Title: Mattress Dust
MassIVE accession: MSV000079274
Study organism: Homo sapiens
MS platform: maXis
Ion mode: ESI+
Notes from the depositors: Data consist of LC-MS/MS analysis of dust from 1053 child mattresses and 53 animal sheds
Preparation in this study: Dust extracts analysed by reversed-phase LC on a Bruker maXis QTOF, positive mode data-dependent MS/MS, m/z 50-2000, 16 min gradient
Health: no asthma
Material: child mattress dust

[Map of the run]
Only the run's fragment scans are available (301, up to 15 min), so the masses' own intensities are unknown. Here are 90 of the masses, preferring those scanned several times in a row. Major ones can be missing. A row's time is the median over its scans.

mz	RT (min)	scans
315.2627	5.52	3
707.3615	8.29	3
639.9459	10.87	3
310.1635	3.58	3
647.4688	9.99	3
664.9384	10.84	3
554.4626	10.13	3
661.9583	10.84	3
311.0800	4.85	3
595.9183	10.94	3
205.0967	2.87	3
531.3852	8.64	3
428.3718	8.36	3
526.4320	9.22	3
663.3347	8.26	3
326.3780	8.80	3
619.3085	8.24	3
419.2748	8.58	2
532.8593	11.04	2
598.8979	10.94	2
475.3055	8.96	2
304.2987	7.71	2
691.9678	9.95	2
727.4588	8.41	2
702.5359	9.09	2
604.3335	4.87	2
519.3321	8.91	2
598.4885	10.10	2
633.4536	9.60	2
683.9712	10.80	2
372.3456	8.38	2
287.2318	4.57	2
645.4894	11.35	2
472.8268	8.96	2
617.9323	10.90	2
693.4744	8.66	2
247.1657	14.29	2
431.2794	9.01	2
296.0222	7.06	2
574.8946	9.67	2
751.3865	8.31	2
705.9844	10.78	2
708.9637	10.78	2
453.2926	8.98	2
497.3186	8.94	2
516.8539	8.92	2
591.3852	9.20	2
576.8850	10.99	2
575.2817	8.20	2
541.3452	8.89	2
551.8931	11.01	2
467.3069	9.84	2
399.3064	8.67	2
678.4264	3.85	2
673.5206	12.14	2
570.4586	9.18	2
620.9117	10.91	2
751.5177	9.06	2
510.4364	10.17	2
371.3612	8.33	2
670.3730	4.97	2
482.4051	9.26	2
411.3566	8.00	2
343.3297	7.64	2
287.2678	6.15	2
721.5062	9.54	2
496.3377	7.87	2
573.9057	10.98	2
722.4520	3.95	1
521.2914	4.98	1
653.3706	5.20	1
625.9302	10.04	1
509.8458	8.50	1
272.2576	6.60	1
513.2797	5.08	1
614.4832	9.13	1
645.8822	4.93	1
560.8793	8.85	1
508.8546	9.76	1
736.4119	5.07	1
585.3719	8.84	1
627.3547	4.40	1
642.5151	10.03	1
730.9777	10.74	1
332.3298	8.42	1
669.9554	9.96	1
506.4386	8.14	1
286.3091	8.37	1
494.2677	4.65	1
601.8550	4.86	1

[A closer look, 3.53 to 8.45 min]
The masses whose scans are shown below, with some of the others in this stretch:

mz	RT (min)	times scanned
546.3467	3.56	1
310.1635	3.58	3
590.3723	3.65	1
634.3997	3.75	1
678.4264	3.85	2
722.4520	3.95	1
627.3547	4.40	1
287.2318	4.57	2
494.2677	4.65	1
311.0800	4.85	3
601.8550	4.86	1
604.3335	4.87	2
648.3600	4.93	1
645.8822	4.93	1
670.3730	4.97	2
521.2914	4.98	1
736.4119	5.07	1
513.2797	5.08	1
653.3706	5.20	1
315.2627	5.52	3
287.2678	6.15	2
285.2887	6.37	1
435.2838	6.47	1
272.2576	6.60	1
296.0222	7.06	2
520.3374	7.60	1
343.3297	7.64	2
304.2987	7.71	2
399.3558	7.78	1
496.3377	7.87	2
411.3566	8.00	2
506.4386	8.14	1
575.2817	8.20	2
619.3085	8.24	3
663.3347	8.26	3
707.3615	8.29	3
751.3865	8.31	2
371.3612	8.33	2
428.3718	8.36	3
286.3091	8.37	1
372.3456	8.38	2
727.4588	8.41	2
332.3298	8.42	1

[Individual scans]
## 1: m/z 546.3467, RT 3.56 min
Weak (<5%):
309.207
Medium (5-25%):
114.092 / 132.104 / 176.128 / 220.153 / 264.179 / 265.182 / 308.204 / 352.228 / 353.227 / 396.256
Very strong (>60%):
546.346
Ion C24H52NO12+, likely [M+H]+ of C24H51NO12; structure open.
Chance of each structure for C24H51NO12 [M+H]+: OCCOCCOCCOCCOCCOCCNCCOCCOCCOCCOCCOCCO: 10%; OCCOCCOCCOCCNCCOCCOCCOCCOCCOCCOCCOCCO: 8%; OCCOCCOCCOCCOCCNCCOCCOCCOCCOCCOCCOCCO: 5%; none of these: 77%
Peak formulas, by exact mass: 114.092: C6H12NO+; 132.104: C6H14NO2+; 176.128: C8H18NO3+; 220.153: C10H22NO4+; 264.179: C12H26NO5+; 308.204: C14H30NO6+; 396.256: C18H38NO8+; 546.346: precursor

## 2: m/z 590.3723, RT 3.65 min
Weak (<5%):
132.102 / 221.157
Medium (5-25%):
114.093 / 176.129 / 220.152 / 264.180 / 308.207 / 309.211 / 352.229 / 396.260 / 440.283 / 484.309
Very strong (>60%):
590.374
Best ion formula, uncertain: C26H56NO13+.
Chance of each structure for C26H55NO13 [M+H]+: OCCOCCOCCOCCOCCOCCNCCOCCOCCOCCOCCOCCOCCO: 6%; NCCOCCOCCOCCOCCOCCOCCOCCOCCOCCOCCOCCOCCO: 5%; none of these: 89%
Peak formulas, by exact mass: 132.102: C6H14NO2+; 176.129: C8H18NO3+; 264.180: C12H26NO5+; 308.207: C14H30NO6+; 352.229: C16H34NO7+; 396.260: C18H38NO8+; 440.283: C20H42NO9+; 484.309: C22H46NO10+; 590.374: precursor

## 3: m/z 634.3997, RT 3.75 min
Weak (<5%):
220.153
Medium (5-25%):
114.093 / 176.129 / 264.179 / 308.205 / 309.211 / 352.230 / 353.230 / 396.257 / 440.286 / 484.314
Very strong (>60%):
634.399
Best ion formula, uncertain: C28H60NO14+.
Chance of each structure for C28H59NO14 [M+H]+: NCCOCCOCCOCCOCCOCCOCCOCCOCCOCCOCCOCCOCCOCCO: 6%; OCCOCCOCCOCCOCCOCCOCCNCCOCCOCCOCCOCCOCCOCCO: 6%; OCCOCCOCCOCCOCCOCCNCCOCCOCCOCCOCCOCCOCCOCCO: 5%; none of these: 83%
Peak formulas, by exact mass: 176.129: C8H18NO3+; 220.153: C10H22NO4+; 264.179: C12H26NO5+; 308.205: C14H30NO6+; 352.230: C16H34NO7+; 396.257: C18H38NO8+; 440.286: C20H42NO9+; 484.314: C22H46NO10+; 634.399: precursor

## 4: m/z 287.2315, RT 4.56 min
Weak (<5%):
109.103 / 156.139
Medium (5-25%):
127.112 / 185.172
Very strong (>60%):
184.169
[M+H]+ of C15H30N2O3, probably carboxymethyl-dimethyl-[3-(octanoylamino)propyl]azanium, CCCCCCCC(=O)NCCC[N+](C)(C)CC(=O)[O-].
Chance of each structure for C15H30N2O3 [M+H]+: carboxymethyl-dimethyl-[3-(octanoylamino)propyl]azanium, CCCCCCCC(=O)NCCC[N+](C)(C)CC(=O)[O-]: 82%; none of these: 18%
Peak formulas, by exact mass: 127.112: C8H15O+ (piece *C(=O)CCCCCCC); 184.169: C11H22NO+ (piece *CCCNC(=O)CCCCCCC)

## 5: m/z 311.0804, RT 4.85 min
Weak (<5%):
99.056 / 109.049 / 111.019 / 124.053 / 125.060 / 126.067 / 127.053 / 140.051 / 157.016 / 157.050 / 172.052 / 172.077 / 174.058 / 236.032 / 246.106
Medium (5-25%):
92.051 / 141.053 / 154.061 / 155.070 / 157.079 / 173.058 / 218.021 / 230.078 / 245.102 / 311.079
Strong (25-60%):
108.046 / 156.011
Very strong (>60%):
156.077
[M+H]+ of C12H14N4O4S, probably Sulfadimethoxine, COc1cc(NS(=O)(=O)c2ccc(N)cc2)nc(OC)n1. Likely class: Benzene and substituted derivatives.
Chance of each structure for C12H14N4O4S [M+H]+: Sulfadimethoxine, COc1cc(NS(=O)(=O)c2ccc(N)cc2)nc(OC)n1: 78%; sulphamoprine, COc1cc(OC)nc(NS(=O)(=O)c2ccc(N)cc2)n1: 9%; Sulfadoxine, COc1ncnc(NS(=O)(=O)c2ccc(N)cc2)c1OC: 5%; none of these: 8%
Peak formulas, by exact mass: 92.051: C3H10NS+; 154.061: C6H8N3O2+ (piece *Nc1cc(OC)nc(OC)n1); 155.070: C8H11O3+; 156.011: C6H6NO2S+ (piece *S(=O)(=O)c1ccc(N)cc1); 156.077: C6H10N3O2+ (piece *Nc1cc(OC)nc(OC)n1); 245.102: C12H13N4O2+ (loss of H2O2S); 311.079: precursor

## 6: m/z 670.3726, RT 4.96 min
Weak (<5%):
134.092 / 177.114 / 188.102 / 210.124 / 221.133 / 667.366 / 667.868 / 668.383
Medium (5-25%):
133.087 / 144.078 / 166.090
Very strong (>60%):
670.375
Tentative formulas, best first: C34H57NO10P+, score 0.08.

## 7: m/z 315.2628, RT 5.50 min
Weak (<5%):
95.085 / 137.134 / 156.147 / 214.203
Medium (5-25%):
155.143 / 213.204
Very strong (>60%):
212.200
[M+H]+ of C17H34N2O3; best candidate, uncertain: 2-[3-(decanoylamino)propyl-dimethylazaniumyl]acetate, CCCCCCCCCC(=O)NCCC[N+](C)(C)CC(=O)[O-].
Chance of each structure for C17H34N2O3 [M+H]+: 2-[3-(decanoylamino)propyl-dimethylazaniumyl]acetate, CCCCCCCCCC(=O)NCCC[N+](C)(C)CC(=O)[O-]: 54%; none of these: 46%
Peak formulas, by exact mass: 155.143: C10H19O+; 212.200: C13H26NO+

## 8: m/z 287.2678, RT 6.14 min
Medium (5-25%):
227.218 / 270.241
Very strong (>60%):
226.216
Ion C16H35N2O2+, likely [M+H]+ of C16H34N2O2; structure open.
Chance of each structure for C16H34N2O2 [M+H]+: N-[2-(2-hydroxyethylamino)ethyl]dodecanamide, CCCCCCCCCCCC(=O)NCCNCCO: 47%; N-(2-aminoethyl)-N-(2-hydroxyethyl)dodecanamide, CCCCCCCCCCCC(=O)N(CCN)CCO: 5%; none of these: 48%
Peak formulas, by exact mass: 226.216: C14H28NO+ (loss of C2H7NO); 270.241: C16H32NO2+ (loss of NH3)

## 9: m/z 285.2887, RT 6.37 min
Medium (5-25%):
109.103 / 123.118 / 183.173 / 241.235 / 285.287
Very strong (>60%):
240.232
Ion C17H37N2O+, likely [M+H]+ of C17H36N2O; structure open.
Peak formulas, by exact mass: 123.118: C9H15+; 183.173: C12H23O+; 240.232: C15H30NO+ (loss of C2H7N); 285.287: precursor

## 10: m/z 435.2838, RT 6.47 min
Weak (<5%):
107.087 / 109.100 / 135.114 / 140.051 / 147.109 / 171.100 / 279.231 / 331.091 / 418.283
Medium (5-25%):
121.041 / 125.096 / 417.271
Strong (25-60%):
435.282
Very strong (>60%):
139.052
Ion C24H39N2O5+, likely [M+H]+ of C24H38N2O5; structure open.
Chance of each structure for C24H38N2O5 [M+H]+: O=C(O)CCCCCCCCCCCCCCCCC(=O)Nc1ncccc1C(=O)O (in silico): 11%; none of these: 89%
Peak formulas, by exact mass: 107.087: C8H11+; 109.100: C8H13+; 121.041: C6H5N2O+; 125.096: C8H13O+; 139.052: C6H7N2O2+; 171.100: C9H15O3+; 279.231: C18H31O2+; 417.271: C24H37N2O4+ (loss of H2O); 435.282: precursor

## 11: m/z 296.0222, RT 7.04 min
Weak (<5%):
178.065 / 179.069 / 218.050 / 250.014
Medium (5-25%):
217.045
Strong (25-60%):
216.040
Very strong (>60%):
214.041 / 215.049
[M+H]+ of C14H11Cl2NO2, probably Diclofenac, O=C(O)Cc1ccccc1Nc1c(Cl)cccc1Cl. Likely class: Benzene and substituted derivatives.
Chance of each structure for C14H11Cl2NO2 [M+H]+: Diclofenac, O=C(O)Cc1ccccc1Nc1c(Cl)cccc1Cl: 89%; 2-[3-amino-2-(2,6-dichlorophenyl)phenyl]acetic acid, Nc1cccc(CC(=O)O)c1-c1c(Cl)cccc1Cl: 5%; none of these: 6%
Peak formulas, by exact mass: 214.041: C13H9ClN+ (loss of CH3ClO2)

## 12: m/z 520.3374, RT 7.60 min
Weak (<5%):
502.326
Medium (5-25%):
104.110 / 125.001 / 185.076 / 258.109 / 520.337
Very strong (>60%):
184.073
Ion C26H51NO7P+, likely [M+H]+ of C26H50NO7P; structure open. Likely class: Glycerophospholipids.
Peak formulas, by exact mass: 125.001: C2H6O4P+; 184.073: C5H15NO4P+; 258.109: C8H21NO6P+; 502.326: C26H49NO6P+ (loss of H2O); 520.337: precursor

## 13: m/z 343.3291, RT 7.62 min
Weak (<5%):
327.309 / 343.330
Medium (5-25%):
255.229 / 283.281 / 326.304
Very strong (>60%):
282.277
Ion C20H43N2O2+, likely [M+H]+ of C20H42N2O2; structure open.
Peak formulas, by exact mass: 255.229: C16H31O2+ (loss of C4H12N2); 282.277: C18H36NO+ (loss of C2H7NO); 326.304: C20H40NO2+ (loss of NH3); 343.330: precursor

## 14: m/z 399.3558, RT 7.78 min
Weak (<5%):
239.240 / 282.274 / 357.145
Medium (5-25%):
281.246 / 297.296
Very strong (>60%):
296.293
Likely pendecamaine, CCCCCCCCCCCCCCCC(=O)NCCC[N+](C)(C)CC(=O)[O-] or a close isomer (C23H46N2O3, [M+H]+). Likely class: Carboxylic acids and derivatives.
Peak formulas, by exact mass: 281.246: C18H33O2+; 296.293: C19H38NO+

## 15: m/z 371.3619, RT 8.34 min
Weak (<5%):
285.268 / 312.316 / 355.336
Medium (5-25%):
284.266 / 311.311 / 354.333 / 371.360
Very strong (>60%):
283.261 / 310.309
Ion C22H47N2O2+, likely [M+H]+ of C22H46N2O2; structure open.
Peak formulas, by exact mass: 283.261: C18H35O2+ (loss of C4H12N2); 310.309: C20H40NO+ (loss of C2H7NO); 354.333: C22H44NO2+ (loss of NH3); 371.360: precursor

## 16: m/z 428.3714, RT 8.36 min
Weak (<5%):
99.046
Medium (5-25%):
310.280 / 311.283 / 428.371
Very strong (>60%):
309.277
[M]+ of C25H50NO4; a weak lead is CCCCCCCCC=CCCCCCCCC(=O)OCC[N+](C)(CCO)CCO or something close to it.
Peak formulas, by exact mass: 309.277: C20H37O2+; 428.371: precursor

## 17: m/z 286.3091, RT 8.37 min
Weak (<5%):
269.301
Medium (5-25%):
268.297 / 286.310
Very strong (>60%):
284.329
Ion formula C18H40NO+; adduct and structure open. This scan alone may not settle the call. Some main peaks are unassigned, so the spectrum may be mixed.

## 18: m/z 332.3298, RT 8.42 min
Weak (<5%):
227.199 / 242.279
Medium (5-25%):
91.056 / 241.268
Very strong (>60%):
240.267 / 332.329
[M]+ of C23H42N; a weak lead is dodecyl-[(4-ethylphenyl)methyl]-dimethylazanium, CCCCCCCCCCCC[N+](C)(C)Cc1ccc(CC)cc1 or something close to it. This scan alone may not settle the call.
Peak formulas, by exact mass: 240.267: C16H34N+ (loss of C7H8); 332.329: precursor

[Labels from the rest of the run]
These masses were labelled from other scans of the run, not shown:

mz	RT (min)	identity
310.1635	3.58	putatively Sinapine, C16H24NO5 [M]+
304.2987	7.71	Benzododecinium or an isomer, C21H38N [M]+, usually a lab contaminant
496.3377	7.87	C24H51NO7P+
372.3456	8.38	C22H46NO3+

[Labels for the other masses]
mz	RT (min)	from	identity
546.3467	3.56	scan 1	probably C24H51NO12 [M+H]+, in a PEG-type series, so probably a contaminant
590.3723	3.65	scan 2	tentatively C26H56NO13+, in a PEG-type series, so probably a contaminant
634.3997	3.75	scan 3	tentatively C28H60NO14+, in a PEG-type series, so probably a contaminant
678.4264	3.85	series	probably a PEG-type polymer or detergent, one of a series with steps of C2H4O
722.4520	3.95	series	probably a PEG-type polymer or detergent, one of a series with steps of C2H4O
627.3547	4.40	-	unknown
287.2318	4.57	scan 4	likely carboxymethyl-dimethyl-[3-(octanoylamino)propyl]azanium, C15H30N2O3 [M+H]+, usually a lab contaminant
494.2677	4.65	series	probably a PEG-type polymer or detergent, one of a series with steps of C2H4O
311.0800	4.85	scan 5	likely Sulfadimethoxine, C12H14N4O4S [M+H]+, often an added standard
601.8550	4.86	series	probably a PEG-type polymer or detergent, one of a series with steps of C2H4O
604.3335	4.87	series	probably a PEG-type polymer or detergent, one of a series with steps of C2H4O
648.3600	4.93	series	probably a PEG-type polymer or detergent, one of a series with steps of C2H4O
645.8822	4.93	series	probably a PEG-type polymer or detergent, one of a series with steps of C2H4O
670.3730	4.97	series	probably a PEG-type polymer or detergent, one of a series with steps of C2H4O
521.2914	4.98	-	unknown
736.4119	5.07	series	probably a PEG-type polymer or detergent, one of a series with steps of C2H4O
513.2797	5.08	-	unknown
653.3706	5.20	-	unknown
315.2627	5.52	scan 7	tentatively 2-[3-(decanoylamino)propyl-dimethylazaniumyl]acetate, C17H34N2O3 [M+H]+, usually a lab contaminant
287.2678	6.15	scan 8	probably C16H34N2O2 [M+H]+
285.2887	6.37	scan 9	probably C17H36N2O [M+H]+
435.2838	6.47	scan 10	probably C24H38N2O5 [M+H]+
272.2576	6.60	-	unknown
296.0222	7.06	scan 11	likely Diclofenac, C14H11Cl2NO2 [M+H]+
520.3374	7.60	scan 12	probably C26H50NO7P [M+H]+
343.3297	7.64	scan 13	probably C20H42N2O2 [M+H]+
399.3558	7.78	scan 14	likely pendecamaine or an isomer, C23H46N2O3 [M+H]+, usually a lab contaminant
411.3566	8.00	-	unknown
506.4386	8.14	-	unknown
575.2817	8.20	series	probably a PEG-type polymer or detergent, one of a series with steps of C2H4O
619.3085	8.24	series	probably a PEG-type polymer or detergent, one of a series with steps of C2H4O
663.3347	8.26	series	probably a PEG-type polymer or detergent, one of a series with steps of C2H4O
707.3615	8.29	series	probably a PEG-type polymer or detergent, one of a series with steps of C2H4O
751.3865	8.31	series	probably a PEG-type polymer or detergent, one of a series with steps of C2H4O
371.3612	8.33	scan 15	probably C22H46N2O2 [M+H]+
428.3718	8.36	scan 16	tentatively CCCCCCCCC=CCCCCCCCC(=O)OCC[N+](C)(CCO)CCO or an isomer, C25H50NO4 [M]+, usually a lab contaminant
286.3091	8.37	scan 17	probably C18H40NO+ (the spectrum may be mixed)
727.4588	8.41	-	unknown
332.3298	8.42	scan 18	tentatively dodecyl-[(4-ethylphenyl)methyl]-dimethylazanium or an isomer, C23H42N [M]+, usually a lab contaminant